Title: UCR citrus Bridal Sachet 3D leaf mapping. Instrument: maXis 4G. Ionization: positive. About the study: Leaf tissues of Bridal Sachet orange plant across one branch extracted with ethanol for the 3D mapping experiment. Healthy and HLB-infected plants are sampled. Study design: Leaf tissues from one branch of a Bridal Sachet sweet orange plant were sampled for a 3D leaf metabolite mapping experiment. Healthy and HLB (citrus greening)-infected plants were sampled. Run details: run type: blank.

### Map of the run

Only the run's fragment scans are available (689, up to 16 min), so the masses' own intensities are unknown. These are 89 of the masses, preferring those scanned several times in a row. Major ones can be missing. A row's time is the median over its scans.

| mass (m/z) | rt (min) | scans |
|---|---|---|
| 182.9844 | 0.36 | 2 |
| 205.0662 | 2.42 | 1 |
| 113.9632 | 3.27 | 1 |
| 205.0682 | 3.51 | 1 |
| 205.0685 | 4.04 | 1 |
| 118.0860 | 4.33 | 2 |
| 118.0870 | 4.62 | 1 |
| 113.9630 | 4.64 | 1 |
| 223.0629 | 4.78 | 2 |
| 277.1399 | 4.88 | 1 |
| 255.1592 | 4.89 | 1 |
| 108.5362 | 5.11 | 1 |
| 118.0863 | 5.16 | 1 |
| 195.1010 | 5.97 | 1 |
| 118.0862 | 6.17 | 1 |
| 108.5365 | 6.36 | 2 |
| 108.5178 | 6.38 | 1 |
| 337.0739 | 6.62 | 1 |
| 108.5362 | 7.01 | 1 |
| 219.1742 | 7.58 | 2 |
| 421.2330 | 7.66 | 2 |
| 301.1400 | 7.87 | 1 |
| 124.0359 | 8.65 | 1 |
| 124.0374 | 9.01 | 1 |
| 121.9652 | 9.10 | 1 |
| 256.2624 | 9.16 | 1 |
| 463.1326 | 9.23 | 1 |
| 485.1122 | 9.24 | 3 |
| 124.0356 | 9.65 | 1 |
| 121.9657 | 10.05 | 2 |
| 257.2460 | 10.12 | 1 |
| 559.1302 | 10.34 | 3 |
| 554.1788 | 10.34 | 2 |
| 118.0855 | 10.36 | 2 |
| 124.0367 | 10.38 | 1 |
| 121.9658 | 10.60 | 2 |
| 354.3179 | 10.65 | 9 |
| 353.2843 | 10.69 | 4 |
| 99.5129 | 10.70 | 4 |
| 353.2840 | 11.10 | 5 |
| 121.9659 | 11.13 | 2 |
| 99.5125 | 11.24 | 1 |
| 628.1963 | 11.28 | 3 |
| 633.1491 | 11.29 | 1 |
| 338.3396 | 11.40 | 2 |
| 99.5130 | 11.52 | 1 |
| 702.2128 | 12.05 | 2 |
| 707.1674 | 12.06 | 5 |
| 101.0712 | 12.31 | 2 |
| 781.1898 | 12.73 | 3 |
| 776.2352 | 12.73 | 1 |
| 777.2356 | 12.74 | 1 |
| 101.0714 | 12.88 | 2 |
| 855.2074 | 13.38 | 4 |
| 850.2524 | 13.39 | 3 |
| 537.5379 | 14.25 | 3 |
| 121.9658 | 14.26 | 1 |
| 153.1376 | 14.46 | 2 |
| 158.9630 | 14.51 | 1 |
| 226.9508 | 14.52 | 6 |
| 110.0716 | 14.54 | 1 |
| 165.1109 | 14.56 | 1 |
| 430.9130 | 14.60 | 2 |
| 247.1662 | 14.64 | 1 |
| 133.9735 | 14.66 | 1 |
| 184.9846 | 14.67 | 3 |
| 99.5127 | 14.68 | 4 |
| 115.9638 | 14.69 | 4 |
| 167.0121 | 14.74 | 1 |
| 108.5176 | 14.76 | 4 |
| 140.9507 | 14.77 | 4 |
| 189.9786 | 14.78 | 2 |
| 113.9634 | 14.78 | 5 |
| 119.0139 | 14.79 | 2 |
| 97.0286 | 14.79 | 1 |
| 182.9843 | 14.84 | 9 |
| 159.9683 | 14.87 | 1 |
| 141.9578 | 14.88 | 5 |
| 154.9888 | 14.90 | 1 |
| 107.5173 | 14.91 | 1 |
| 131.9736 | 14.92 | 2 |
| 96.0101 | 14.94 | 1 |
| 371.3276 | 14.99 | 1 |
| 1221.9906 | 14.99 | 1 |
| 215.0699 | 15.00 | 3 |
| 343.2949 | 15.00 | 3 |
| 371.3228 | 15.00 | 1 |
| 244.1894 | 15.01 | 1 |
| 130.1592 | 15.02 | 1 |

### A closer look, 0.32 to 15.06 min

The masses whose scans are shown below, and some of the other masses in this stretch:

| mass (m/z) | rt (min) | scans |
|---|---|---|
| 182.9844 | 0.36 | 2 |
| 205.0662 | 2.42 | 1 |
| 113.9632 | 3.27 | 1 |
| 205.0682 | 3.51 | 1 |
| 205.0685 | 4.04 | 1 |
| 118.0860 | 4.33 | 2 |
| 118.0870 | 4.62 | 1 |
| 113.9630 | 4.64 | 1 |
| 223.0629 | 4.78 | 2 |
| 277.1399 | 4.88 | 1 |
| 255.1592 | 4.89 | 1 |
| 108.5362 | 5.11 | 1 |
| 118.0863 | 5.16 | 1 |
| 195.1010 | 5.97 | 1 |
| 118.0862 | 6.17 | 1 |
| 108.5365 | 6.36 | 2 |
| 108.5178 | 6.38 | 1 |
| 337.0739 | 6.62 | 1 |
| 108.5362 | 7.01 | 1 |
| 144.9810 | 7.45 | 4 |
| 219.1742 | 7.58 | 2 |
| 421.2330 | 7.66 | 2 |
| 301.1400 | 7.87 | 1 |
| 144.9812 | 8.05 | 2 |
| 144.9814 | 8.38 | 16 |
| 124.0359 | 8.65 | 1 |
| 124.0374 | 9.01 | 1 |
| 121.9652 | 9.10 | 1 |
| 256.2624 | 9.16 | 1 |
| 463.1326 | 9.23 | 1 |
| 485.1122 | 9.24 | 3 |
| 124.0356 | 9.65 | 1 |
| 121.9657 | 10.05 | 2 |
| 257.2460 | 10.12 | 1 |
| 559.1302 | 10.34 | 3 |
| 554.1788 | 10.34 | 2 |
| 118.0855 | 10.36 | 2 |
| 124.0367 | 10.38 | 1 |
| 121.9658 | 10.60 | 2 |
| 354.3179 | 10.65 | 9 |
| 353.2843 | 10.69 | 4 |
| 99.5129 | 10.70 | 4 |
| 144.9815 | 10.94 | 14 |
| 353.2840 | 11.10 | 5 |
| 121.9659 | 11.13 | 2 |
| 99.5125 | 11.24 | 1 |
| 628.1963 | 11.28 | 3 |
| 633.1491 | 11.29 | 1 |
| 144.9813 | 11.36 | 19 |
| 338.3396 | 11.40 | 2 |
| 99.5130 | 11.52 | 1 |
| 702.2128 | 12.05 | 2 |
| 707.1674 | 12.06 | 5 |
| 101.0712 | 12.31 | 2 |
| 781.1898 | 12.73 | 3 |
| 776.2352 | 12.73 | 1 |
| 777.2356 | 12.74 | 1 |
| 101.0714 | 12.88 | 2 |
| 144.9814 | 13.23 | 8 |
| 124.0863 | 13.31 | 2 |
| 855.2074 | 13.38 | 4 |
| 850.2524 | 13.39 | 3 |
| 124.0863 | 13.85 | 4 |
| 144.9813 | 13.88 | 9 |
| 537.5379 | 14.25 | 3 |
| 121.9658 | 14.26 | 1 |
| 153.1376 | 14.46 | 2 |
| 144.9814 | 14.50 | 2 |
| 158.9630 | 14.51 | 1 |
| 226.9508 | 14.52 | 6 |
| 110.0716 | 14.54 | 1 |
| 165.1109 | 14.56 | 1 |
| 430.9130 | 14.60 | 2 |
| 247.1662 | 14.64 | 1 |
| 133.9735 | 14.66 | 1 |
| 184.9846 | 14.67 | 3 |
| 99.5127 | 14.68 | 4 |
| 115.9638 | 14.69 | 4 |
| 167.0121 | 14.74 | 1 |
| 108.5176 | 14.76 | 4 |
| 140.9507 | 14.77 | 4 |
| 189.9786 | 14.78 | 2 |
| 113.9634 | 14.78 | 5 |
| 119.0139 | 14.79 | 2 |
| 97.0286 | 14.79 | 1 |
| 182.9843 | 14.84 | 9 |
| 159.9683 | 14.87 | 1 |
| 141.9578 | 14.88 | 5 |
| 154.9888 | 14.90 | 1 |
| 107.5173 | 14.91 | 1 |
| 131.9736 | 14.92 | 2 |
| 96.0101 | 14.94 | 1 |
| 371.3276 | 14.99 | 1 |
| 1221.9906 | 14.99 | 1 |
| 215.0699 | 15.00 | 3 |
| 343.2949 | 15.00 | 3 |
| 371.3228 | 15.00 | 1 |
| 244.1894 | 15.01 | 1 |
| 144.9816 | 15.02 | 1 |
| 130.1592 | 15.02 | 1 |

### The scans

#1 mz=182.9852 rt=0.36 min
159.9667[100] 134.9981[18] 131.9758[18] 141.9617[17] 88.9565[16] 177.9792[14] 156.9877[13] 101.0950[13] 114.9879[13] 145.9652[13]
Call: Likely inorganic or metal-containing ion. A better scan would help confirm this.

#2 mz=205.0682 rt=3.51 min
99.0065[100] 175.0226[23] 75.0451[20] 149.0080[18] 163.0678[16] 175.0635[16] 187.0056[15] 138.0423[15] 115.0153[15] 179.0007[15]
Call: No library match. Formula: undetermined.

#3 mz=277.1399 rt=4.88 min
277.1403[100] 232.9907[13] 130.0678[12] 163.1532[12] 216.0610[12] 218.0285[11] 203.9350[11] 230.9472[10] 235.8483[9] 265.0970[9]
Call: Composition C14H22NaO4+; not identified further. This ion alone may not settle the call.

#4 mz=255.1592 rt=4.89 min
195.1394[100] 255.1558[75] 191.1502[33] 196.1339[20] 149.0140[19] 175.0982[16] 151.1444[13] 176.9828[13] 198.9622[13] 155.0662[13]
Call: Composition C14H23O4+; not identified further. A better scan would help confirm this.

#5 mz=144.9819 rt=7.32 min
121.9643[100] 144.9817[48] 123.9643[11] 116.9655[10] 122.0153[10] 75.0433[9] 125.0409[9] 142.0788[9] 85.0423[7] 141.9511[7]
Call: Likely inorganic or metal-containing ion.

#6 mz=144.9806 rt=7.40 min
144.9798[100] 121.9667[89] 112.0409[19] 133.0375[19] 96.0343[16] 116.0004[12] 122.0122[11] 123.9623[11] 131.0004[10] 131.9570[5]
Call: Likely inorganic or metal-containing ion. A better scan would help confirm this.

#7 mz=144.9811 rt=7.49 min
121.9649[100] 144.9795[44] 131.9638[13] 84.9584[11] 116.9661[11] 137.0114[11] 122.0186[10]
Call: Likely inorganic or metal-containing ion.

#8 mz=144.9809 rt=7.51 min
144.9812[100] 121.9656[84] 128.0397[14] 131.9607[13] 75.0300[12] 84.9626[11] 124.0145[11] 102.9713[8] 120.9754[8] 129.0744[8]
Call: Likely inorganic or metal-containing ion. A better scan would help confirm this.

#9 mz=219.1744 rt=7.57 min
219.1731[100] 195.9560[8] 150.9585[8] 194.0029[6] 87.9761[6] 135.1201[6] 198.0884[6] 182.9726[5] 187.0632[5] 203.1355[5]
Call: Tentative composition C15H23O+. A better scan would help confirm this.

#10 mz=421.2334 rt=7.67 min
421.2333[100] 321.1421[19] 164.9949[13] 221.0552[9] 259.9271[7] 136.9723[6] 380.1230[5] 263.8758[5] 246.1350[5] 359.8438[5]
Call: [M+Na]+ of C18H39O7P, probably Tri(butoxyethyl)phosphate, CCCCOCCOP(=O)(OCCOCCCC)OCCOCCCC.

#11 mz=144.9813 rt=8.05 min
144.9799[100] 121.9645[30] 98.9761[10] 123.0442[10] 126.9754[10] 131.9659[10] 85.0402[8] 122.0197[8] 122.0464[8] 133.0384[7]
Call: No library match. Formula: undetermined. Mass differences fit CH2O2 to 98.9761.

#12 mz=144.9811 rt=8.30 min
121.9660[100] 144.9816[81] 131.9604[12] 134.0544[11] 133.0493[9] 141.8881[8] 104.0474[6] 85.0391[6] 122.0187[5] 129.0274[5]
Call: Likely inorganic or metal-containing ion. A better scan would help confirm this.

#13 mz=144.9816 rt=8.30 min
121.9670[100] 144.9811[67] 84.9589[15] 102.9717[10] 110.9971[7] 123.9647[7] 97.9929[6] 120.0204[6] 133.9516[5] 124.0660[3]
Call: Likely inorganic or metal-containing ion.

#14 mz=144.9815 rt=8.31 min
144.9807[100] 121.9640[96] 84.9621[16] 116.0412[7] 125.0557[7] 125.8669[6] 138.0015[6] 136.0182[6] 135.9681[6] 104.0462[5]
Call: Likely inorganic or metal-containing ion. A better scan would help confirm this.

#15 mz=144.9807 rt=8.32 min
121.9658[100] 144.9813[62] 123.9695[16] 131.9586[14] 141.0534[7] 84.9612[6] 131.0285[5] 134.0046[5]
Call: Likely inorganic or metal-containing ion. A better scan would help confirm this.

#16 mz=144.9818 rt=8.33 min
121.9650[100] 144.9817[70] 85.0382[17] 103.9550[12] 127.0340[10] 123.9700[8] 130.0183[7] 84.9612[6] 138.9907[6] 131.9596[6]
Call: Likely inorganic or metal-containing ion.

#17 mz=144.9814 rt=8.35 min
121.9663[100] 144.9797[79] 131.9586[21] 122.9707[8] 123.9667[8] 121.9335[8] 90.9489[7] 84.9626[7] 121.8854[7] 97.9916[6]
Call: Likely inorganic or metal-containing ion.

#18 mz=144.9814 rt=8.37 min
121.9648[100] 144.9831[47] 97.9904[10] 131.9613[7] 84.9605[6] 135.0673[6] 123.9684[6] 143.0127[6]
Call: Likely inorganic or metal-containing ion. A better scan would help confirm this.

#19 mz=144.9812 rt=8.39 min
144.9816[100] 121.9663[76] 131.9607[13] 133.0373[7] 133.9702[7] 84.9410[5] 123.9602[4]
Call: Likely inorganic or metal-containing ion.

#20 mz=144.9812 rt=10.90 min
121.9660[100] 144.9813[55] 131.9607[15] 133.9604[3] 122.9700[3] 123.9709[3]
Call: Likely inorganic or metal-containing ion.

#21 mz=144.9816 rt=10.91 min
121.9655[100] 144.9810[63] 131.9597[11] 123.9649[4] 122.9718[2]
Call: Likely inorganic or metal-containing ion.

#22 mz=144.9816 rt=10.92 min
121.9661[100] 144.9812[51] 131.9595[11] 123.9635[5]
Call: Likely inorganic or metal-containing ion.

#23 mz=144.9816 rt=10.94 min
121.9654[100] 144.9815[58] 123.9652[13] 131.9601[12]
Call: Likely inorganic or metal-containing ion.

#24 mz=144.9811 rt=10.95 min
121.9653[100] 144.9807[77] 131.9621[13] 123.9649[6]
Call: Likely inorganic or metal-containing ion.

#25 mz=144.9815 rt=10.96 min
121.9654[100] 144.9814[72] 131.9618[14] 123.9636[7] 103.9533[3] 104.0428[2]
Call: Likely inorganic or metal-containing ion.

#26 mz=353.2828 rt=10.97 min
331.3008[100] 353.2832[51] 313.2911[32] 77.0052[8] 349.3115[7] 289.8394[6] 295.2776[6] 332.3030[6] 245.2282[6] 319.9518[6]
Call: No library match. Formula: undetermined.

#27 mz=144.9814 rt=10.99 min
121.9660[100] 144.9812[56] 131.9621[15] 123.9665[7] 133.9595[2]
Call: Likely inorganic or metal-containing ion.

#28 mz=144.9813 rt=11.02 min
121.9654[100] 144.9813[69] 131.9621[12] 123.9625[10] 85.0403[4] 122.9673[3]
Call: Likely inorganic or metal-containing ion.

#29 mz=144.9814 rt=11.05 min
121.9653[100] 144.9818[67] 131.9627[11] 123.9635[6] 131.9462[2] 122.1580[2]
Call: Likely inorganic or metal-containing ion.

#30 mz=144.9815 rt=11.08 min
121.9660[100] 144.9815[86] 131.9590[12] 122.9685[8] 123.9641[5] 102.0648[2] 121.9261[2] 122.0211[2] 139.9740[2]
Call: Likely inorganic or metal-containing ion.

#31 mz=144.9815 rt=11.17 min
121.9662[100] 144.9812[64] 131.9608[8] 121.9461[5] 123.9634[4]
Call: Likely inorganic or metal-containing ion.

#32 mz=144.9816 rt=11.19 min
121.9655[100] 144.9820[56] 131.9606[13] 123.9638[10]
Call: Likely inorganic or metal-containing ion.

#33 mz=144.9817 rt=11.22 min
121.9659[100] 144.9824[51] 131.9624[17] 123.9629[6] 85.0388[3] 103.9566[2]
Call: Likely inorganic or metal-containing ion.

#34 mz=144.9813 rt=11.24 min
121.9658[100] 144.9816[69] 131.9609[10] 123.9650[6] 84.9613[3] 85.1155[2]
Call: Likely inorganic or metal-containing ion.

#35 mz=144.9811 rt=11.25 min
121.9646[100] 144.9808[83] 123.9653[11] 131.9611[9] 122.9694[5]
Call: Likely inorganic or metal-containing ion.

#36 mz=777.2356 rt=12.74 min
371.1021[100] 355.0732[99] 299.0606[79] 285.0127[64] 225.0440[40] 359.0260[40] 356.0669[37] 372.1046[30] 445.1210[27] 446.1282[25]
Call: Likely siloxane background ion.

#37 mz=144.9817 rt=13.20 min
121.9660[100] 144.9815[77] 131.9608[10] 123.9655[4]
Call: Likely inorganic or metal-containing ion.

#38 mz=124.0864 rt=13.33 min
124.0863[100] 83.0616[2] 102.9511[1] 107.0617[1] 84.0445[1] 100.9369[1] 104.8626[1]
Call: Composition C6H10N3+; not identified further. A better scan would help confirm this.

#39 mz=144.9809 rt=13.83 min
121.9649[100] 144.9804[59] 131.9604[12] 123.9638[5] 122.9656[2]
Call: Likely inorganic or metal-containing ion.

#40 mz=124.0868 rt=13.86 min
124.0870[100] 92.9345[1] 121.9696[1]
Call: Tentative composition C6H10N3+. A better scan would help confirm this.

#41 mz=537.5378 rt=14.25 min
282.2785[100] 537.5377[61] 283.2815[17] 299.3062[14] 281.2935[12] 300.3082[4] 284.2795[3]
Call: [M+H]+ of C34H68N2O2; a weak lead is N-[2-(hexadecanoylamino)ethyl]hexadecanamide, CCCCCCCCCCCCCCCC(=O)NCCNC(=O)CCCCCCCCCCCCCCC or something close to it. Likely class: Fatty Acyls.
Assigned peaks: 537.5377: C34H69N2O2+ precursor | 299.3062: C18H39N2O+ | 282.2785: C18H36NO+ | 281.2935: C18H37N2+

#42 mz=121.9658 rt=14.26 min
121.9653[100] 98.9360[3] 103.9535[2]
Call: Likely inorganic or metal-containing ion.

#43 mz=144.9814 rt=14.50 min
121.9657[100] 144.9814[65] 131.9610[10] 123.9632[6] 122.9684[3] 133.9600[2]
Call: Likely inorganic or metal-containing ion.

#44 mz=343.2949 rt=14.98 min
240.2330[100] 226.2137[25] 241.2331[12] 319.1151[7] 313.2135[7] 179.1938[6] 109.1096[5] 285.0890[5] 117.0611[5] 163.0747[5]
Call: Tentative composition C19H39N2O3+.
Assigned peaks: 240.2330: C15H30NO+ | 226.2137: C14H28NO+ | 163.0747: C10H11O2+

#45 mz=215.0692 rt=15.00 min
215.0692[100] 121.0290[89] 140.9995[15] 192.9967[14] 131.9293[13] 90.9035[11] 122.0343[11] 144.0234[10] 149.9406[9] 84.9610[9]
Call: Tentative composition C13H11O3+. A better scan would help confirm this.
Assigned peaks: 215.0692: C13H11O3+ precursor | 121.0290: C7H5O2+

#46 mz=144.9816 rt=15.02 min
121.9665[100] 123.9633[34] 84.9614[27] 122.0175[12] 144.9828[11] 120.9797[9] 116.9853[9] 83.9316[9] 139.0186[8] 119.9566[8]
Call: Tentative composition C5H2N2NaS+. This spectrum alone may not be enough to confirm it. Much of the strong signal is not assigned to this ion.

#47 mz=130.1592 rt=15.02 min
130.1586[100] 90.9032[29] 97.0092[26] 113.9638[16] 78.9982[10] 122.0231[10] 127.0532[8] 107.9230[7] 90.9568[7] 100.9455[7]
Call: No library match. Formula: undetermined.

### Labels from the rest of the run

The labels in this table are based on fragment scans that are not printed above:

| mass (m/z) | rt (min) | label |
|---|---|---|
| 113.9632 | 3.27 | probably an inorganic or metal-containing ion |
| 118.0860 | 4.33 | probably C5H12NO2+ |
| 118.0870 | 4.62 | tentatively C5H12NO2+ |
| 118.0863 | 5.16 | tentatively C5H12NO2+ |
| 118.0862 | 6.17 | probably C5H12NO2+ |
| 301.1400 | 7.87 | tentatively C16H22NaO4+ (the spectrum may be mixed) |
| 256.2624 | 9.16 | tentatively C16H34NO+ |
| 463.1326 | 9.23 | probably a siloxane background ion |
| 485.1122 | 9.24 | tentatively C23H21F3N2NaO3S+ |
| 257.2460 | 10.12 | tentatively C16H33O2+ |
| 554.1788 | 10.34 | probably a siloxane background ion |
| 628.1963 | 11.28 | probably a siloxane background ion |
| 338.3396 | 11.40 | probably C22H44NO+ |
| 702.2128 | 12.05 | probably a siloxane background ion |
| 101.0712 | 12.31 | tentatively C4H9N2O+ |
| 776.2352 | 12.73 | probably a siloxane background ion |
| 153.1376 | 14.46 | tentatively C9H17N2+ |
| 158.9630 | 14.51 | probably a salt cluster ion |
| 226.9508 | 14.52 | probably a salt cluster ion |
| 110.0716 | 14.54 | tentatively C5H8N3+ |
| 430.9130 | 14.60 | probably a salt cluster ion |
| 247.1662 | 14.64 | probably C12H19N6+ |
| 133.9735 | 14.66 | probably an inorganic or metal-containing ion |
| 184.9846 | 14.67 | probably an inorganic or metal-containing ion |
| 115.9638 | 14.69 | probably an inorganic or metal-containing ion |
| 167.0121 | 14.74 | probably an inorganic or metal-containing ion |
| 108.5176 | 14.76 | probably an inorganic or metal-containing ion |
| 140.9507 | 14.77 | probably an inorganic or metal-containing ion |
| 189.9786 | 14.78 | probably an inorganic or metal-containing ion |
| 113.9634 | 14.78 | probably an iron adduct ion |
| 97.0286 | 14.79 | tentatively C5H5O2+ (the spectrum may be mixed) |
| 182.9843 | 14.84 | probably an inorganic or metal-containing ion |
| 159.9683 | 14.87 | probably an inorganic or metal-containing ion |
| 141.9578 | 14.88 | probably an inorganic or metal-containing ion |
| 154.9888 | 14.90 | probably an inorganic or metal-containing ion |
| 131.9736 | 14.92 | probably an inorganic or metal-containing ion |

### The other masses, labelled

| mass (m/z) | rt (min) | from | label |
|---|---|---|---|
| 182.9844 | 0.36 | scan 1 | probably an inorganic or metal-containing ion |
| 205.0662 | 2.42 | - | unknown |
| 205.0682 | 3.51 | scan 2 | unknown |
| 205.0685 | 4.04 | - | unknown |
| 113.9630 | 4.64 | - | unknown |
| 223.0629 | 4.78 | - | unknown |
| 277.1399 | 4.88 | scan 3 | probably C14H22NaO4+ |
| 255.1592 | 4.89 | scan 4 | probably C14H23O4+ |
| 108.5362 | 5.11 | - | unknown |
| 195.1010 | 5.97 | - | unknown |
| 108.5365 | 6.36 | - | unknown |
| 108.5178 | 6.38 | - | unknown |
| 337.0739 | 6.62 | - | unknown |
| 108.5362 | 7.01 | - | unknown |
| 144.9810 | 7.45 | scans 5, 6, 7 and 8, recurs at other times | probably an inorganic or metal-containing ion (perhaps background, or a peak's tail) |
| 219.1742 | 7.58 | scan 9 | tentatively C15H23O+ |
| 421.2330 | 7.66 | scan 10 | likely Tri(butoxyethyl)phosphate, C18H39O7P [M+Na]+, usually a lab contaminant |
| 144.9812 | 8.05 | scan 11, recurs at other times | unknown (perhaps background, or a peak's tail) |
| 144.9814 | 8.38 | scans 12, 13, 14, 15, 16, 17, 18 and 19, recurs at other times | probably an inorganic or metal-containing ion (perhaps background, or a peak's tail) |
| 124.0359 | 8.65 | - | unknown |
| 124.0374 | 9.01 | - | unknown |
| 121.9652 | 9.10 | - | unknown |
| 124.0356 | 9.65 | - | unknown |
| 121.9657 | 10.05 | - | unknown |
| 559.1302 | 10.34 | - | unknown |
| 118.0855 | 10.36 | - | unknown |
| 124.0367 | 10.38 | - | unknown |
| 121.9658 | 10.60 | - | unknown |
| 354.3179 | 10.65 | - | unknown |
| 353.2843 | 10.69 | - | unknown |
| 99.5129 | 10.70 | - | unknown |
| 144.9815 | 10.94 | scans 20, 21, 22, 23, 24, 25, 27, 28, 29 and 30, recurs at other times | probably an inorganic or metal-containing ion (perhaps background, or a peak's tail) |
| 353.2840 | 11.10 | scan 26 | unknown |
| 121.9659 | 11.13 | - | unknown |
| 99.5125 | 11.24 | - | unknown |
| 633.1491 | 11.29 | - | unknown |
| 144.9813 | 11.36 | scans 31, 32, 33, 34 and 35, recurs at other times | probably an inorganic or metal-containing ion (perhaps background, or a peak's tail) |
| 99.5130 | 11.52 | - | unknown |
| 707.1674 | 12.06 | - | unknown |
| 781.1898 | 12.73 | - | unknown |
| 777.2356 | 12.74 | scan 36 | probably a siloxane background ion |
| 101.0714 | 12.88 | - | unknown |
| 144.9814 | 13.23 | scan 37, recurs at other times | probably an inorganic or metal-containing ion (perhaps background, or a peak's tail) |
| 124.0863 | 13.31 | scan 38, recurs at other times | probably C6H10N3+ (perhaps background, or a peak's tail) |
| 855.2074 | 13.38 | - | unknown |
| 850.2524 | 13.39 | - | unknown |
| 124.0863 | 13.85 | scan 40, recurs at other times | tentatively C6H10N3+ (perhaps background, or a peak's tail) |
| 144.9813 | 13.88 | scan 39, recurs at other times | probably an inorganic or metal-containing ion (perhaps background, or a peak's tail) |
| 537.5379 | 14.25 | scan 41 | tentatively N-[2-(hexadecanoylamino)ethyl]hexadecanamide or an isomer, C34H68N2O2 [M+H]+, usually a lab contaminant |
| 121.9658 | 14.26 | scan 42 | probably an inorganic or metal-containing ion |
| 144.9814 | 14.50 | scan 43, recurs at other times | probably an inorganic or metal-containing ion (perhaps background, or a peak's tail) |
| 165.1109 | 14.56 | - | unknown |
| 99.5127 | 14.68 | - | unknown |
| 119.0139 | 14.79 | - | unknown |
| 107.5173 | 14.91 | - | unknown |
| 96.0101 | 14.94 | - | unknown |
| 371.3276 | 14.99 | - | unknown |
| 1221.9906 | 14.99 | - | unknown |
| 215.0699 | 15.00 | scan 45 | tentatively C13H11O3+ |
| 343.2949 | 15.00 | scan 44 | tentatively C19H39N2O3+ |
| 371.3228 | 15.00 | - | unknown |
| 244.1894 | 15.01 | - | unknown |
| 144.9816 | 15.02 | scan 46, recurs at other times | tentatively C5H2N2NaS+ (the spectrum may be mixed) (perhaps background, or a peak's tail) |
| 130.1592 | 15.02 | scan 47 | unknown |